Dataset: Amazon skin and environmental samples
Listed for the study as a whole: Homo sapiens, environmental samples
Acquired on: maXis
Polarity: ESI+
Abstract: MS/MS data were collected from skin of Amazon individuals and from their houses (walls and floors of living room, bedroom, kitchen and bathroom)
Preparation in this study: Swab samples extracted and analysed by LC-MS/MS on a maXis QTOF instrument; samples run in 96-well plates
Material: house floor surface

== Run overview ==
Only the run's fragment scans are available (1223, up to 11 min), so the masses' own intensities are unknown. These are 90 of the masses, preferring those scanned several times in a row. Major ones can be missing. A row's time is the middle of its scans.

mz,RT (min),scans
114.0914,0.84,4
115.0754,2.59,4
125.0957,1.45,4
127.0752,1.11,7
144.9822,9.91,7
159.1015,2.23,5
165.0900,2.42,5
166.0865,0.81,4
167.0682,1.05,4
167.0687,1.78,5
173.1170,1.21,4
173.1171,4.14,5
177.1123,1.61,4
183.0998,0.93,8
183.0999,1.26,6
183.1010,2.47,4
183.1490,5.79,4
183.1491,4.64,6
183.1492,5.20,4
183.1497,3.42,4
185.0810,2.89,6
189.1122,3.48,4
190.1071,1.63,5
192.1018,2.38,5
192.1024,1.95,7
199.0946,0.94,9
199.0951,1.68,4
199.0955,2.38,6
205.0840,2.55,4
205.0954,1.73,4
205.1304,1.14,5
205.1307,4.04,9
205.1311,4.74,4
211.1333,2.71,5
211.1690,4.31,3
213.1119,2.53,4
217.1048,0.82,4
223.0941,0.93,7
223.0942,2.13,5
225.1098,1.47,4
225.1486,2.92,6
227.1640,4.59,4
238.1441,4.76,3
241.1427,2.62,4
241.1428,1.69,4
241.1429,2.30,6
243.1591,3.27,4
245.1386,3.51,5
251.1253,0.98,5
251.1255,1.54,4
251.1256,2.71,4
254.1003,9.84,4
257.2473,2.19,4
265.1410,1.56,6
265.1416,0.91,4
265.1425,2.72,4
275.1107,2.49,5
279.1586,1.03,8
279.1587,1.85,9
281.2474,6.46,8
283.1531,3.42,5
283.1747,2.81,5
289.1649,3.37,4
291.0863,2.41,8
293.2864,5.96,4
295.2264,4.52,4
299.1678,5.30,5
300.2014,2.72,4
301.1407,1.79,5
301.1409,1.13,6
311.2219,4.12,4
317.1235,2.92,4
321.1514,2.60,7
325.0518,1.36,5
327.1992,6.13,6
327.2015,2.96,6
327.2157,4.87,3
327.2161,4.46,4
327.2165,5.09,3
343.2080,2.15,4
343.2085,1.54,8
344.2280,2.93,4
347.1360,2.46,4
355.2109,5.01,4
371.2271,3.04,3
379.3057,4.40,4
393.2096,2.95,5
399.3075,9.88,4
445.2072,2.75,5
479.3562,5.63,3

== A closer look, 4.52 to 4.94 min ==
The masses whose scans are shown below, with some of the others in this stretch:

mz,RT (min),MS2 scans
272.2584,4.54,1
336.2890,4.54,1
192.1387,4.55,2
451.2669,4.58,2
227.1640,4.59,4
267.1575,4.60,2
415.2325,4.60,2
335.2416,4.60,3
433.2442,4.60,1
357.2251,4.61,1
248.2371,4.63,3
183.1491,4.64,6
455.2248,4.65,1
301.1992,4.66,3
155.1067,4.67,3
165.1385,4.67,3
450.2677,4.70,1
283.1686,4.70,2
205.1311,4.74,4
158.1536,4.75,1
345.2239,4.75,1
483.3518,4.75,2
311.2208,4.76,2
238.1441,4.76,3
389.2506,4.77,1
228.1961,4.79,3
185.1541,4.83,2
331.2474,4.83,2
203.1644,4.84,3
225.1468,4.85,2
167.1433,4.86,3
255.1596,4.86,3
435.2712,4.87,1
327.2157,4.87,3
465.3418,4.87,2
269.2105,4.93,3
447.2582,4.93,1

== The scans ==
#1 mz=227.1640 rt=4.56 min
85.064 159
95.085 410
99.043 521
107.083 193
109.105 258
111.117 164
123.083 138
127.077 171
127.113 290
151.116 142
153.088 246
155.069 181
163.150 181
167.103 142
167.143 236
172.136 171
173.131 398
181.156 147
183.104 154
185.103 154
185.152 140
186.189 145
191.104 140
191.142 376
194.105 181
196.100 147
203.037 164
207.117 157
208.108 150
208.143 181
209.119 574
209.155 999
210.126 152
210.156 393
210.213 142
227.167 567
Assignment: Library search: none. No confident formula. Losses from the precursor: 2 H2O to 191.142, C2H4O2 to 167.143. Low-mass fragments fit 111.117 C8H15+, 95.085 C7H11+.

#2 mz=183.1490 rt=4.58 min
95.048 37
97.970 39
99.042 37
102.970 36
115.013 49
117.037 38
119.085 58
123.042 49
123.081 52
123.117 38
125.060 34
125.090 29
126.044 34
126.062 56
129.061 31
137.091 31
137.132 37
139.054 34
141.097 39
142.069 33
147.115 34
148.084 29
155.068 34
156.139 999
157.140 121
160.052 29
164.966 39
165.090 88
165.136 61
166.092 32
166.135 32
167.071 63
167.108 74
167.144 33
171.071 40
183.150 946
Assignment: Ion C10H19N2O+, likely [M+H]+ of C10H18N2O; structure open. Estimated probability 0.91.
Assigned peaks: 183.150: precursor | 156.139: C9H18NO+ loss of HCN | 123.081: C8H11O+ loss of C2H8N2 | 119.085: C9H11+

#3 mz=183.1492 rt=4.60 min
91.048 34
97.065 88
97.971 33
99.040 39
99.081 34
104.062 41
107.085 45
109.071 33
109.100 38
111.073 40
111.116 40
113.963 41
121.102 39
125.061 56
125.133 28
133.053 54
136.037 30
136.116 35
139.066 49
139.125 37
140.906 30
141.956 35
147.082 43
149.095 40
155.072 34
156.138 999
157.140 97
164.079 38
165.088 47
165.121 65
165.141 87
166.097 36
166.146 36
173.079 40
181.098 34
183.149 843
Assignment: Ion C10H19N2O+, likely [M+H]+ of C10H18N2O; structure open. Estimated probability 0.93.
Assigned peaks: 183.149: precursor | 156.138: C9H18NO+ loss of HCN | 107.085: C8H11+ loss of C2H8N2O | 97.065: C6H9O+ loss of C4H10N2

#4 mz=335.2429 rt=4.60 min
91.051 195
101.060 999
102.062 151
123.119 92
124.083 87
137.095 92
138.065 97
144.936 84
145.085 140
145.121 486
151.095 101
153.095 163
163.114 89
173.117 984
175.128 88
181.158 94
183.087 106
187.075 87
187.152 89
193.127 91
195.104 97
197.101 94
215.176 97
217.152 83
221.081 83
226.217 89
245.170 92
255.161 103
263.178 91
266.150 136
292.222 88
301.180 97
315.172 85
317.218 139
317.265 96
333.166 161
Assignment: Ion formula probably C17H35O6+. Estimated probability 0.54.
Assigned peaks: 197.101: C7H17O6+ | 183.087: C6H15O6+ | 181.158: C12H21O+ | 173.117: C9H17O3+ | 145.085: C7H13O3+ | 101.060: C5H9O2+

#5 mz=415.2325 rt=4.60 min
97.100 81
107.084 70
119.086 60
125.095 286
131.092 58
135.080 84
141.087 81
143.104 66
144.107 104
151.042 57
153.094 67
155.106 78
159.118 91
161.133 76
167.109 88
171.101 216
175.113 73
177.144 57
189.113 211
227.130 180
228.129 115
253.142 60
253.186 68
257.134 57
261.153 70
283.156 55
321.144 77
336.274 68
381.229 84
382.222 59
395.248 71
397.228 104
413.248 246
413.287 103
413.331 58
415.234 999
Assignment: The ion is C21H35O8+. Another ion of the same compound would help confirm this.

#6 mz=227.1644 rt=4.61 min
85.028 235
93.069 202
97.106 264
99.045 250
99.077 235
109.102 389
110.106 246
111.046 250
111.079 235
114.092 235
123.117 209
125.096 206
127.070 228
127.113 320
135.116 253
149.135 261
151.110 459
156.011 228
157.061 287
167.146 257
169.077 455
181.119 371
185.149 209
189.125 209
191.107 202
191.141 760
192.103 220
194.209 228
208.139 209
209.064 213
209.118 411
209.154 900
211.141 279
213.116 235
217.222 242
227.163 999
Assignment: The ion is C13H23O3+. Much of the strong signal is not assigned to this ion.

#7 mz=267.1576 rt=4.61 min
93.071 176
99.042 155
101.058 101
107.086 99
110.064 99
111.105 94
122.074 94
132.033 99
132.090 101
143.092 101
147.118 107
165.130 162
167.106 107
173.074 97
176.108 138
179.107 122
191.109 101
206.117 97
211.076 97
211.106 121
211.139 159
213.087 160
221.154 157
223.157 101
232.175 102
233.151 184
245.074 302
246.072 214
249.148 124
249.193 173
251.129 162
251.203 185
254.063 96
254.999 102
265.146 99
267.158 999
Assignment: Ion formula probably C13H24NaO4+. This scan alone may not settle the call.

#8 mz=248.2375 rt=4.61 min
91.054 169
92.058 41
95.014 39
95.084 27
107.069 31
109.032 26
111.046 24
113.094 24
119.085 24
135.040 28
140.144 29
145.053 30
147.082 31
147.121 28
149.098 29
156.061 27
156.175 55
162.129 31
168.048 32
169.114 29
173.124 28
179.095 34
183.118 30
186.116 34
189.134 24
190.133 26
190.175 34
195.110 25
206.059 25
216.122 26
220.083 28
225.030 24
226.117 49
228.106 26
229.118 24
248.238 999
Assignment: The ion is C17H30N+.

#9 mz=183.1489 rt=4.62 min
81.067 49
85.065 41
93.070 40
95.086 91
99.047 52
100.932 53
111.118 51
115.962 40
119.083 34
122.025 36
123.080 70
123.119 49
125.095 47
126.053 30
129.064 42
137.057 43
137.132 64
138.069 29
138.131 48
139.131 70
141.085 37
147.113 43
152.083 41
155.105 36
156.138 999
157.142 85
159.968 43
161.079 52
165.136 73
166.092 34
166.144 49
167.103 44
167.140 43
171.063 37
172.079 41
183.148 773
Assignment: Ion C10H19N2O+, likely [M+H]+ of C10H18N2O; structure open. Estimated probability 0.85.
Assigned peaks: 183.148: precursor | 156.138: C9H18NO+ loss of HCN | 123.080: C8H11O+ loss of C2H8N2 | 111.118: C8H15+ loss of C2H4N2O | 95.086: C7H11+ loss of C3H8N2O | 93.070: C7H9+ loss of C3H10N2O | 85.065: C5H9O+ loss of C5H10N2

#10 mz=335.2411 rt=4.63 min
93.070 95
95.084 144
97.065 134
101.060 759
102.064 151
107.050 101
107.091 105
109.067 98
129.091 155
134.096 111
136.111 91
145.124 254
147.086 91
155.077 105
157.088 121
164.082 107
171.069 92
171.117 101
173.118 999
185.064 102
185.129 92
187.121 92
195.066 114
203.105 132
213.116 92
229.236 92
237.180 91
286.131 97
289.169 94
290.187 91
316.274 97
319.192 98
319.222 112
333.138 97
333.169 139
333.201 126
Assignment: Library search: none. Ranked ion formulas (unconfirmed): C17H35O6+, score 0.09. Low-mass fragments fit 107.050 C7H7O+, 101.060 C5H9O2+, 93.070 C7H9+.

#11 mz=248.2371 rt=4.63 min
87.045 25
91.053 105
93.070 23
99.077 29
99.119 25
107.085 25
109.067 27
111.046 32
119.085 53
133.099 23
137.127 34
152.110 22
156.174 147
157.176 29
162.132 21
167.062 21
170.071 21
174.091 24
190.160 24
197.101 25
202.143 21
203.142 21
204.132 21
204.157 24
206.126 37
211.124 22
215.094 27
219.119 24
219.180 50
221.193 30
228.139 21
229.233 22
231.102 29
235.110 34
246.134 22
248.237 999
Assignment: Ion formula probably C17H30N+.

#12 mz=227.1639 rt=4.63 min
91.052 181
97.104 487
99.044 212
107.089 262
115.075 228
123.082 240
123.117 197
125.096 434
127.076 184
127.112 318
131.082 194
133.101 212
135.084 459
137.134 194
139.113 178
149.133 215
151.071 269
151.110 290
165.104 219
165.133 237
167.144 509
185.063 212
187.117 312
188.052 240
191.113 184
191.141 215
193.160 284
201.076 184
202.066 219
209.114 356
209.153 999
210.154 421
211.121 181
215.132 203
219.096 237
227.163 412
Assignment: The ion is C13H23O3+.

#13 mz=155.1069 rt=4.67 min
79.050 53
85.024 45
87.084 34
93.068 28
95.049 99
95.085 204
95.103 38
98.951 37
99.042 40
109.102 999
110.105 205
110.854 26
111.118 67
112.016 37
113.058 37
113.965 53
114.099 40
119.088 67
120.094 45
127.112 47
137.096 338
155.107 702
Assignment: Ion C9H15O2+, likely [M+H]+ of C9H14O2; structure open. Estimated probability 0.95.
Assigned peaks: 155.107: precursor | 137.096: C9H13O+ loss of H2O | 127.112: C8H15O+ loss of CO | 111.118: C8H15+ loss of CO2 | 109.102: C8H13+ loss of CH2O2 | 95.085: C7H11+ loss of C2H4O2 | 95.049: C6H7O+ loss of C3H8O
Candidates for C9H14O2 [M+H]+, with the chance of each: 2-nonen-4-olide, CCCCCC1C=CC(=O)O1 (0.43) | 2-butan-2-yl-2,3-dihydropyran-6-one, CCC(C)C1CC=CC(=O)O1 (0.05) | 2-butyl-3-methyl-2H-furan-5-one, CCCCC1OC(=O)C=C1C (0.03) | none of these (0.49)

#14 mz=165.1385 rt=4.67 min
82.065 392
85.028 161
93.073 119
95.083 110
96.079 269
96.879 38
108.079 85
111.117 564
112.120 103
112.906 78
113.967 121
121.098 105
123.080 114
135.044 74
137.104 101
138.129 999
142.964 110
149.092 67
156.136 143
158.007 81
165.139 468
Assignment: Comes out with scan 2, and the two masses fit one molecule, C10H18N2O, as [M+H]+ there and [M+H-H2O]+ here. That would make the ion C10H17N2+.
Assigned peaks: 165.139: precursor | 138.129: C9H16N+ loss of HCN | 111.117: C8H15+ loss of C2H2N2 | 82.065: C5H8N+ loss of C5H9N

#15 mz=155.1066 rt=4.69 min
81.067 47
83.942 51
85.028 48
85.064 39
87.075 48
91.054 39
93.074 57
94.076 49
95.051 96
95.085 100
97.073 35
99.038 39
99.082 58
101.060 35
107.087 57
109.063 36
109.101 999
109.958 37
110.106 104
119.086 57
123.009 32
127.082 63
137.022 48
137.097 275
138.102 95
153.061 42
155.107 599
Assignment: Ion C9H15O2+, likely [M+H]+ of C9H14O2; structure open. Estimated probability 0.92. Likely class: Lactones. This scan alone may not settle the call.
Assigned peaks: 155.107: precursor | 119.086: C9H11+ loss of 2 H2O | 109.101: C8H13+ loss of CH2O2 | 95.085: C7H11+ loss of C2H4O2 | 85.028: C4H5O2+ loss of C5H10
Candidates for C9H14O2 [M+H]+, with the chance of each: Octahydrocoumarin, trans-(-)-, O=C1CCC2CCCCC2O1 (0.30) | 5-pent-1-enyloxolan-2-one, CCCC=CC1CCC(=O)O1 (0.16) | 5-(3-methylbut-1-enyl)oxolan-2-one, CC(C)C=CC1CCC(=O)O1 (0.04) | 5-(2,2-dimethylcyclopropyl)oxolan-2-one, CC1(C)CC1C1CCC(=O)O1 (0.03) | none of these (0.47)

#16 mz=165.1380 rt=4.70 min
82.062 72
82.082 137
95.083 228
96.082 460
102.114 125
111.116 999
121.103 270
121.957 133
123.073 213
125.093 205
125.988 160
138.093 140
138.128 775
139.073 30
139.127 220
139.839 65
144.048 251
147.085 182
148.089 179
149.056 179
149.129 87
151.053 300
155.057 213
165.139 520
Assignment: Comes out with scan 2, and the two masses fit one molecule, C10H18N2O, as [M+H]+ there and [M+H-H2O]+ here. So this ion is probably C10H17N2+.

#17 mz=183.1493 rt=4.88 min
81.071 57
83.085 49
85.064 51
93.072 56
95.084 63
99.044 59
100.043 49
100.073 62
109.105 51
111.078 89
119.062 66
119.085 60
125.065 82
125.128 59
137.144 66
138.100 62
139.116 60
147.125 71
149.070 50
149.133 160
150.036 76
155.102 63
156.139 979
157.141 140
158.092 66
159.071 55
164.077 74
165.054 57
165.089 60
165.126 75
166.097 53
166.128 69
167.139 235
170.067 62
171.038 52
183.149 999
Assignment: Ion formula probably C10H19N2O+. Estimated probability 0.58.
Assigned peaks: 183.149: precursor | 156.139: C9H18NO+ loss of HCN | 119.085: C9H11+ | 95.084: C7H11+ loss of C3H8N2O | 85.064: C5H9O+ loss of C5H10N2 | 83.085: C6H11+

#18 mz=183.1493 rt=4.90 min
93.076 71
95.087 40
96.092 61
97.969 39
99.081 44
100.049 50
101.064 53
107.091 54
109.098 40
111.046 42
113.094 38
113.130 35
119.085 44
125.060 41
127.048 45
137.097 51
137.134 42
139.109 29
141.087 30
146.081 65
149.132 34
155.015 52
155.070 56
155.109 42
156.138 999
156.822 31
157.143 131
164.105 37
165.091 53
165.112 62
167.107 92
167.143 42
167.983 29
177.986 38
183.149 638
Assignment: Ion formula probably C10H19N2O+. Estimated probability 0.57.
Assigned peaks: 183.149: precursor | 156.138: C9H18NO+ loss of HCN | 137.097: C9H13O+ loss of CH6N2 | 119.085: C9H11+ | 99.081: C6H11O+ loss of C4H8N2

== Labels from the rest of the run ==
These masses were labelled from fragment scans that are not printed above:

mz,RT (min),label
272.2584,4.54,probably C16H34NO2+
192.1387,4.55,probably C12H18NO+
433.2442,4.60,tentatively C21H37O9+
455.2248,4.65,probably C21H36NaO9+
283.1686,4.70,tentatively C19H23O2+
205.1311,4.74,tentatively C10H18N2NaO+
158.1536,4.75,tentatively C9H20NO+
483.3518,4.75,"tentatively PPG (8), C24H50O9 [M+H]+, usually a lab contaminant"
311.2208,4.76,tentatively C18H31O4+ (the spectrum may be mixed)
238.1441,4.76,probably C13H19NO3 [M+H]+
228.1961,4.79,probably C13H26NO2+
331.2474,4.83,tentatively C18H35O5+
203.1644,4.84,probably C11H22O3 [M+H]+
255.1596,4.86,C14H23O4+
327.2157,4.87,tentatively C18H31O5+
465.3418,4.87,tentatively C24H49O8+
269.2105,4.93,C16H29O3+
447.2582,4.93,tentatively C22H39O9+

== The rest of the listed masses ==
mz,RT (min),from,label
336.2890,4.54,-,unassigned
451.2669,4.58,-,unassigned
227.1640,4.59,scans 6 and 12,probably C13H23O3+ (the spectrum may be mixed)
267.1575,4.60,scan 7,tentatively C13H24NaO4+
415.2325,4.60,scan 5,probably C21H35O8+
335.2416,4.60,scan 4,tentatively C17H35O6+
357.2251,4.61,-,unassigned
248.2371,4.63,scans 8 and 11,probably C17H30N+
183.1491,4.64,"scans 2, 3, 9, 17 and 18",probably C10H18N2O [M+H]+
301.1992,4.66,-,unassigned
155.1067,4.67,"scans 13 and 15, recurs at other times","probably C9H14O2 [M+H]+ (perhaps background, or a peak's tail)"
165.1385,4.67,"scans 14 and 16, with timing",probably [M+H-H2O]+ of the molecule that gives 183.1491 (C10H18N2O)
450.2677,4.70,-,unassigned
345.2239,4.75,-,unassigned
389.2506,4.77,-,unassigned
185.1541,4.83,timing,probably [M+H-H2O]+ of the molecule that gives 203.1644 (C11H22O3)
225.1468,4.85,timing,probably [M+Na]+ of the molecule that gives 203.1644 (C11H22O3)
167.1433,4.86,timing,probably [M+H-2H2O]+ of the molecule that gives 203.1644 (C11H22O3)
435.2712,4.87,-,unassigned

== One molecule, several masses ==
- At 4.64 min, 2 masses probably come from one molecule, C10H18N2O: 183.1491 [M+H]+ and 165.1385 [M+H-H2O]+.
- At 4.84 min, 4 masses probably come from one molecule, C11H22O3: 203.1644 [M+H]+, 225.1468 [M+Na]+, 185.1541 [M+H-H2O]+ and 167.1433 [M+H-2H2O]+.